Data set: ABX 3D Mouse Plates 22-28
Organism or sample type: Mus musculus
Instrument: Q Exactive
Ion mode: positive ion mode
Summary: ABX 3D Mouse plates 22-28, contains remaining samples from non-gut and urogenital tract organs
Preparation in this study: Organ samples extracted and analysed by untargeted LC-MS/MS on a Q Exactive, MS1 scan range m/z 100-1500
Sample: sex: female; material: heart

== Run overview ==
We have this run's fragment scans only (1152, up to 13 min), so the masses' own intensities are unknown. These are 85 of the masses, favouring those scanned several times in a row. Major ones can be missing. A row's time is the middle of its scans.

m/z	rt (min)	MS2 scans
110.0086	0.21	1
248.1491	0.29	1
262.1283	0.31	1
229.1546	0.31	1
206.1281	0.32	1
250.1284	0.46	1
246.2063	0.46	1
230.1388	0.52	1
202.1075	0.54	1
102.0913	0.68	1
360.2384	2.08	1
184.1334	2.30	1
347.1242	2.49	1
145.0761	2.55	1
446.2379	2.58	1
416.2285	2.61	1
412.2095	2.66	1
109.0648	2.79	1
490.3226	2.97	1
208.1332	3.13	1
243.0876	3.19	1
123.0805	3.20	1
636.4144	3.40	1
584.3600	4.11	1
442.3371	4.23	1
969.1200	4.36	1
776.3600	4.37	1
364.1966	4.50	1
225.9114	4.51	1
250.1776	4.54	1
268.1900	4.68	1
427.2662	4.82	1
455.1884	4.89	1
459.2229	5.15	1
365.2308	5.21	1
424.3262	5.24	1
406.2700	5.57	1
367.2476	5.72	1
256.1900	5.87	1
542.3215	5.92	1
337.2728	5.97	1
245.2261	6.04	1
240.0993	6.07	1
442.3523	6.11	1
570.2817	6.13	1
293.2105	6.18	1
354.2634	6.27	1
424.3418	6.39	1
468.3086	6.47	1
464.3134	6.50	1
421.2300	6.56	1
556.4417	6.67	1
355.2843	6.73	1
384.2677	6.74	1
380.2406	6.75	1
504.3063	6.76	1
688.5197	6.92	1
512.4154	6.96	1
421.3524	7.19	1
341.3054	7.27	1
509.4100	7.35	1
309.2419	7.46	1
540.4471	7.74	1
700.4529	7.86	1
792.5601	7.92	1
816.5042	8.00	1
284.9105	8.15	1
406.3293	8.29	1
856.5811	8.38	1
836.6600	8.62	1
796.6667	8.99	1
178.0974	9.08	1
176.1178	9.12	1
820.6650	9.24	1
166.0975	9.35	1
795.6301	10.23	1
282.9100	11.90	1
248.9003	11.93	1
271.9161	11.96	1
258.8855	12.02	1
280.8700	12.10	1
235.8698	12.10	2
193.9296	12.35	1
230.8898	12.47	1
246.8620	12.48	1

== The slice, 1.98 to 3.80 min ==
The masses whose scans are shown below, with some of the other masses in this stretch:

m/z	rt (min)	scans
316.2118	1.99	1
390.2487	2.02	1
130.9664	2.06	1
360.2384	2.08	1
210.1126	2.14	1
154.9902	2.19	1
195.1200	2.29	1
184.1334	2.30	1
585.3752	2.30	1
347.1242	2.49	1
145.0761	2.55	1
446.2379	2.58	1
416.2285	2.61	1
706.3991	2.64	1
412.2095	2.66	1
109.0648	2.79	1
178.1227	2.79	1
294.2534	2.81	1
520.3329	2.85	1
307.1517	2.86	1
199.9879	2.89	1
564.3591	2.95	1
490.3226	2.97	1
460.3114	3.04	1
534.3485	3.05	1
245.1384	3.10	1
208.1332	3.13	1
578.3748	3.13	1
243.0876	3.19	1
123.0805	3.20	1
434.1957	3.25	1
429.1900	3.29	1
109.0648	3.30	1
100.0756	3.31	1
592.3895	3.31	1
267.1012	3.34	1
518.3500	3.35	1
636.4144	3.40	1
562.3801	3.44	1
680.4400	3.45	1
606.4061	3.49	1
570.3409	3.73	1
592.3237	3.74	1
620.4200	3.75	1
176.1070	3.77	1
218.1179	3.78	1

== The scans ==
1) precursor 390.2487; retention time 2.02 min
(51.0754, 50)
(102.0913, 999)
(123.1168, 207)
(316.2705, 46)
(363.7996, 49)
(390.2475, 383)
Ion formula probably C19H36NO7+. A better scan would help confirm this. Estimated probability 0.70.
Peak assignments:
  390.2475 = precursor
  123.1168 = C9H15+
  102.0913 = C5H12NO+

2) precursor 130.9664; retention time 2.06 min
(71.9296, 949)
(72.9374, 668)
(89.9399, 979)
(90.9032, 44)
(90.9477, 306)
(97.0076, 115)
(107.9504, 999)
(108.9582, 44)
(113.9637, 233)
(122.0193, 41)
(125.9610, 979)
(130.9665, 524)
Likely inorganic or metal-containing ion. Estimated probability 0.80.

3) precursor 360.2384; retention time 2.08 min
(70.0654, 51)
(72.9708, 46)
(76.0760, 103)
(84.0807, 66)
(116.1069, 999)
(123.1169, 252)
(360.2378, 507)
C18H34NO6+; most likely C18H33NO6 as [M+H]+. No structure assigned. A better scan would help confirm this. Estimated probability 0.83.
Peak assignments:
  360.2378 = precursor
  123.1169 = C9H15+
  116.1069 = C6H14NO+
  84.0807 = C5H10N+
  76.0760 = C3H10NO+
  70.0654 = C4H8N+

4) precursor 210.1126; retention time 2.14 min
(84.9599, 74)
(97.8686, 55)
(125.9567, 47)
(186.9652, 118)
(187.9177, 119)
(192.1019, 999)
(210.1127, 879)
C11H16NO3+; most likely C11H15NO3 as [M+H]+. No structure assigned. Estimated probability 0.80.
Peak assignments:
  210.1127 = precursor
  192.1019 = C11H14NO2+ (loss of H2O)

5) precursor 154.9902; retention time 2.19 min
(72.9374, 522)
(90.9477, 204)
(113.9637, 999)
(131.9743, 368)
Likely inorganic or metal-containing ion. Estimated probability 0.80.

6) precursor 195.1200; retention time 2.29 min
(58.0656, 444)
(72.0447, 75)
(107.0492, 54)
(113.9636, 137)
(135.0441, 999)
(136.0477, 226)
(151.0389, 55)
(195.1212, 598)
Tentatively (4-carboxyphenyl)methyl-trimethylazanium, C[N+](C)(C)Cc1ccc(C(=O)O)cc1 (C11H16NO2, [M]+). The selected precursor is its M+1 isotope peak. Estimated probability 0.52.

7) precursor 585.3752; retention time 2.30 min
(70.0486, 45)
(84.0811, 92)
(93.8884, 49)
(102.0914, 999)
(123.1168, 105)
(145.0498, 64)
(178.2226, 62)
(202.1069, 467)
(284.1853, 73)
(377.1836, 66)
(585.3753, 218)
Ion formula probably C30H53N2O9+. Estimated probability 0.69.
Peak assignments:
  585.3753 = precursor
  284.1853 = C15H26NO4+
  202.1069 = C9H16NO4+
  145.0498 = C6H9O4+
  123.1168 = C9H15+
  102.0914 = C5H12NO+
  84.0811 = C5H10N+
Structure candidates for C30H52N2O9 [M+H]+, most likely first:
  CC1(C)CC(OC(=O)CCC(=O)OC2CC(C)(C)N(CCOC(=O)CCC(=O)O)C(C)(C)C2)CC(C)(C)N1CCO (in silico) 10%
  none of these 90%

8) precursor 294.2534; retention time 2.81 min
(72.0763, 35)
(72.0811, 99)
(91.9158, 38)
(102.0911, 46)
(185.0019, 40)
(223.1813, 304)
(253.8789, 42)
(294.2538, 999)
Ion formula probably C17H32N3O+. Estimated probability 0.50.
Peak assignments:
  294.2538 = precursor
  223.1813 = C13H23N2O+ (loss of C4H9N)
  102.0911 = C5H12NO+ (loss of C12H20N2)
  72.0811 = C4H10N+
Structure candidates for C17H31N3O [M+H]+, most likely first:
  CCC=CCC=CC1CC(=O)NCCCNCCCCN1 11%
  18-Deoxypalustrine, CCCC1CC=CC2CC(=O)NCCCCNCCCN21 4%
  none of these 85%

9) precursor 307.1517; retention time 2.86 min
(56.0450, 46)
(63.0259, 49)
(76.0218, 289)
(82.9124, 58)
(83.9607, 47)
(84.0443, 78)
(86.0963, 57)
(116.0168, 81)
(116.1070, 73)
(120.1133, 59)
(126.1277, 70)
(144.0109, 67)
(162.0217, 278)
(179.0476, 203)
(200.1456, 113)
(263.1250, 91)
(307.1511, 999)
By mass alone: 126.1277 C8H16N+, 120.1133 C4H14N3O+, 116.1070 C6H14NO+, 86.0963 C5H12N+, 84.0443 C4H6NO+. Often a marker: 86.0963 (leucine or isoleucine immonium), 84.0443 (glutamate or glutamine fragment); isomers are possible. Formula: undetermined. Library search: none.

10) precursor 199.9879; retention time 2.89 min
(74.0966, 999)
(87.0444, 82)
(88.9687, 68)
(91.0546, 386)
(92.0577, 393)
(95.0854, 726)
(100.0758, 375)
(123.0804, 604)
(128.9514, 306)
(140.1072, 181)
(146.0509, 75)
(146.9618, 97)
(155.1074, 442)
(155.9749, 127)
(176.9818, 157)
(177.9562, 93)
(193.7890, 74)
Likely inorganic or metal-containing ion. A better scan would help confirm this. Estimated probability 0.78.

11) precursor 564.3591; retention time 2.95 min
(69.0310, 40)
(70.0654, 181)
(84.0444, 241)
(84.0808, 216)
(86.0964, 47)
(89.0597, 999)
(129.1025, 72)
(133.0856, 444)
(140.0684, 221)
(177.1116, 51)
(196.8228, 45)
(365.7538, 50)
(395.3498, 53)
The ion is C24H54NO13+. Estimated probability 0.97. Class: Organooxygen compounds.
Peak assignments:
  177.1116 = C8H17O4+
  133.0856 = C6H13O3+
  89.0597 = C4H9O2+

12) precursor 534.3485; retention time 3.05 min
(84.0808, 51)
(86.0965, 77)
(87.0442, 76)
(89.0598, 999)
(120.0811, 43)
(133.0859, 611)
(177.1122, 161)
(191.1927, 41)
C23H52NO12+; most likely C23H48O12 as [M+NH4]+. No structure assigned. Estimated probability 0.97. Class: Organooxygen compounds.
Peak assignments:
  177.1122 = C8H17O4+
  133.0859 = C6H13O3+
  89.0598 = C4H9O2+
  87.0442 = C4H7O2+

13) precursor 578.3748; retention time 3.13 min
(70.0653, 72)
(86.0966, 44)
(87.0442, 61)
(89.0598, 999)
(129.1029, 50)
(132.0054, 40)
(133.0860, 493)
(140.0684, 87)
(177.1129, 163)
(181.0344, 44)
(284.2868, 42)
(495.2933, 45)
C25H56NO13+; most likely C25H52O13 as [M+NH4]+. No structure assigned. Estimated probability 0.98. Class: Organooxygen compounds.
Peak assignments:
  181.0344 = C5H9O7+
  177.1129 = C8H17O4+
  133.0860 = C6H13O3+
  89.0598 = C4H9O2+
  87.0442 = C4H7O2+
Structure candidates for C25H52O13 [M+NH4]+, most likely first:
  COCCOCCOCCOCCOCCOCCOCCOCCOCCOCCOCCOCCO 24%
  OCCOCCOCCOCCOCCOCCCOCCOCCOCCOCCOCCOCCO (in silico) 6%
  none of these 70%

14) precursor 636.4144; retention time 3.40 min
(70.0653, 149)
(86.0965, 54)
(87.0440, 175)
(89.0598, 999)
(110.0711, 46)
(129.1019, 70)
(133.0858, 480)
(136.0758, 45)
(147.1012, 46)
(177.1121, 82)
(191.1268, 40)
Ion formula probably C28H62NO14+. Estimated probability 0.60. Class: Organooxygen compounds.
Peak assignments:
  177.1121 = C8H17O4+
  147.1012 = C7H15O3+
  133.0858 = C6H13O3+
  89.0598 = C4H9O2+
  87.0440 = C4H7O2+
Structure candidates for C28H58O14 [M+NH4]+, most likely first:
  OCCOCCOCCOCCOCCOCCOCCCCOCCOCCOCCOCCOCCOCCO (in silico) 10%
  CCOCCOCCOCCOCCOCCOCCOCCOCCOCCOCCOCCOCCOCCO 4%
  none of these 86%

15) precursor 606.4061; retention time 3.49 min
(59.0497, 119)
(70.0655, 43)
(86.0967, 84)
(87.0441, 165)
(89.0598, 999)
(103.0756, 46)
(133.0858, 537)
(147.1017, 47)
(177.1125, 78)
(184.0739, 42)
C27H60NO13+; most likely C27H56O13 as [M+NH4]+. No structure assigned. Estimated probability 0.96.
Peak assignments:
  177.1125 = C8H17O4+
  147.1017 = C7H15O3+
  133.0858 = C6H13O3+
  103.0756 = C5H11O2+
  89.0598 = C4H9O2+
  87.0441 = C4H7O2+
  59.0497 = C3H7O+

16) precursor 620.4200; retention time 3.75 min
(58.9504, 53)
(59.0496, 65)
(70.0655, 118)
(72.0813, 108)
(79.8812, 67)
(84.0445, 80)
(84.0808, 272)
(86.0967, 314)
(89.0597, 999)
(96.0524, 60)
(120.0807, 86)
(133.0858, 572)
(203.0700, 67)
Ion formula probably C28H62NO13+. Estimated probability 0.81. Class: Organooxygen compounds. A better scan would help confirm this.
Peak assignments:
  203.0700 = C12H11O3+
  133.0858 = C6H13O3+
  89.0597 = C4H9O2+
  59.0496 = C3H7O+

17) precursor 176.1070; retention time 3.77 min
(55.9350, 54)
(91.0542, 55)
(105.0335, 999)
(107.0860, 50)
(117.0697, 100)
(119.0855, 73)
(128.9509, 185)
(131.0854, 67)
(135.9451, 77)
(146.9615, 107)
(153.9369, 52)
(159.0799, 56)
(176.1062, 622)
The ion is C11H14NO+. Estimated probability 0.99.
Peak assignments:
  176.1062 = precursor
  159.0799 = C11H11O+ (loss of NH3)
  131.0854 = C10H11+ (loss of CH3NO)
  119.0855 = C9H11+ (loss of C2H3NO)
  117.0697 = C9H9+ (loss of C2H5NO)
  107.0860 = C8H11+ (loss of C3H3NO)
  105.0335 = C7H5O+ (loss of C4H9N)
  91.0542 = C7H7+ (loss of C4H7NO)

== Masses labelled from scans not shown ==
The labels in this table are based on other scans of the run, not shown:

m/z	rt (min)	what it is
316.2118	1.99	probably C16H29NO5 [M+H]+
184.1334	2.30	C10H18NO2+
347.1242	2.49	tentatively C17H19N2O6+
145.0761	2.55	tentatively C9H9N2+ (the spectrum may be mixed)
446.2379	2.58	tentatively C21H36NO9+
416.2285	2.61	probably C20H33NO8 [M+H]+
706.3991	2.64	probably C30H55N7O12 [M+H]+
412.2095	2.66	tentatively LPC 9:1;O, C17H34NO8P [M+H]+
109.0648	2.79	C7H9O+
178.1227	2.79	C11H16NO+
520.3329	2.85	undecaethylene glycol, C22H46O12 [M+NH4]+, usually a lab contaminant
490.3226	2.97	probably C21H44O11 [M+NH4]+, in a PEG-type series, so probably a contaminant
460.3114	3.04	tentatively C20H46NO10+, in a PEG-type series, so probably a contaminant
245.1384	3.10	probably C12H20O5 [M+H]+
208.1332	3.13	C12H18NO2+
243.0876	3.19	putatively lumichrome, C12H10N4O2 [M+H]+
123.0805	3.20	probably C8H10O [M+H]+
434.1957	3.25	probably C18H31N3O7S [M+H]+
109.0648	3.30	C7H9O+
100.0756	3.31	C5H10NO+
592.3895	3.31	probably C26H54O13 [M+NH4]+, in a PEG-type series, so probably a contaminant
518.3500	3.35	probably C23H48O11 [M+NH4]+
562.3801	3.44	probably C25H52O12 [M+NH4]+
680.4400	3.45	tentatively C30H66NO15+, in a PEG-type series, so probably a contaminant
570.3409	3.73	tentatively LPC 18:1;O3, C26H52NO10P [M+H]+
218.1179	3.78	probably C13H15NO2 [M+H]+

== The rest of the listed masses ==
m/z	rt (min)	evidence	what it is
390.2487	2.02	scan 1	tentatively C19H36NO7+
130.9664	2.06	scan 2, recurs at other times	probably an inorganic or metal-containing ion (perhaps background, or a peak's tail)
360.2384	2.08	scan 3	probably C18H33NO6 [M+H]+
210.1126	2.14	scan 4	probably C11H15NO3 [M+H]+
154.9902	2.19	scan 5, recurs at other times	probably an inorganic or metal-containing ion (perhaps background, or a peak's tail)
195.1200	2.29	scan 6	perhaps an isotope peak of C11H16NO2+
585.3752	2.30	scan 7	tentatively C30H53N2O9+
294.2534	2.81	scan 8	tentatively C17H32N3O+
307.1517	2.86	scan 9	unknown
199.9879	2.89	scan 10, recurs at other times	probably an inorganic or metal-containing ion (perhaps background, or a peak's tail)
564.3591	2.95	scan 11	C24H54NO13+
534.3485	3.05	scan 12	probably C23H48O12 [M+NH4]+, in a PEG-type series, so probably a contaminant
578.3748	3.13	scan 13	probably C25H52O13 [M+NH4]+, in a PEG-type series, so probably a contaminant
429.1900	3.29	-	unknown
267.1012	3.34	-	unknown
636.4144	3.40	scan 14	tentatively C28H62NO14+, in a PEG-type series, so probably a contaminant
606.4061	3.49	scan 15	probably C27H56O13 [M+NH4]+
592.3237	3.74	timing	probably [M+Na]+ of the molecule that gives 570.3409 (tentatively LPC 18:1;O3)
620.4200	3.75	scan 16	tentatively C28H62NO13+
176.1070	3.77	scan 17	C11H14NO+

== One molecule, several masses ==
- At 3.73 min, 2 masses probably come from one molecule, tentatively LPC 18:1;O3 (C26H52NO10P): 570.3409 [M+H]+ and 592.3237 [M+Na]+.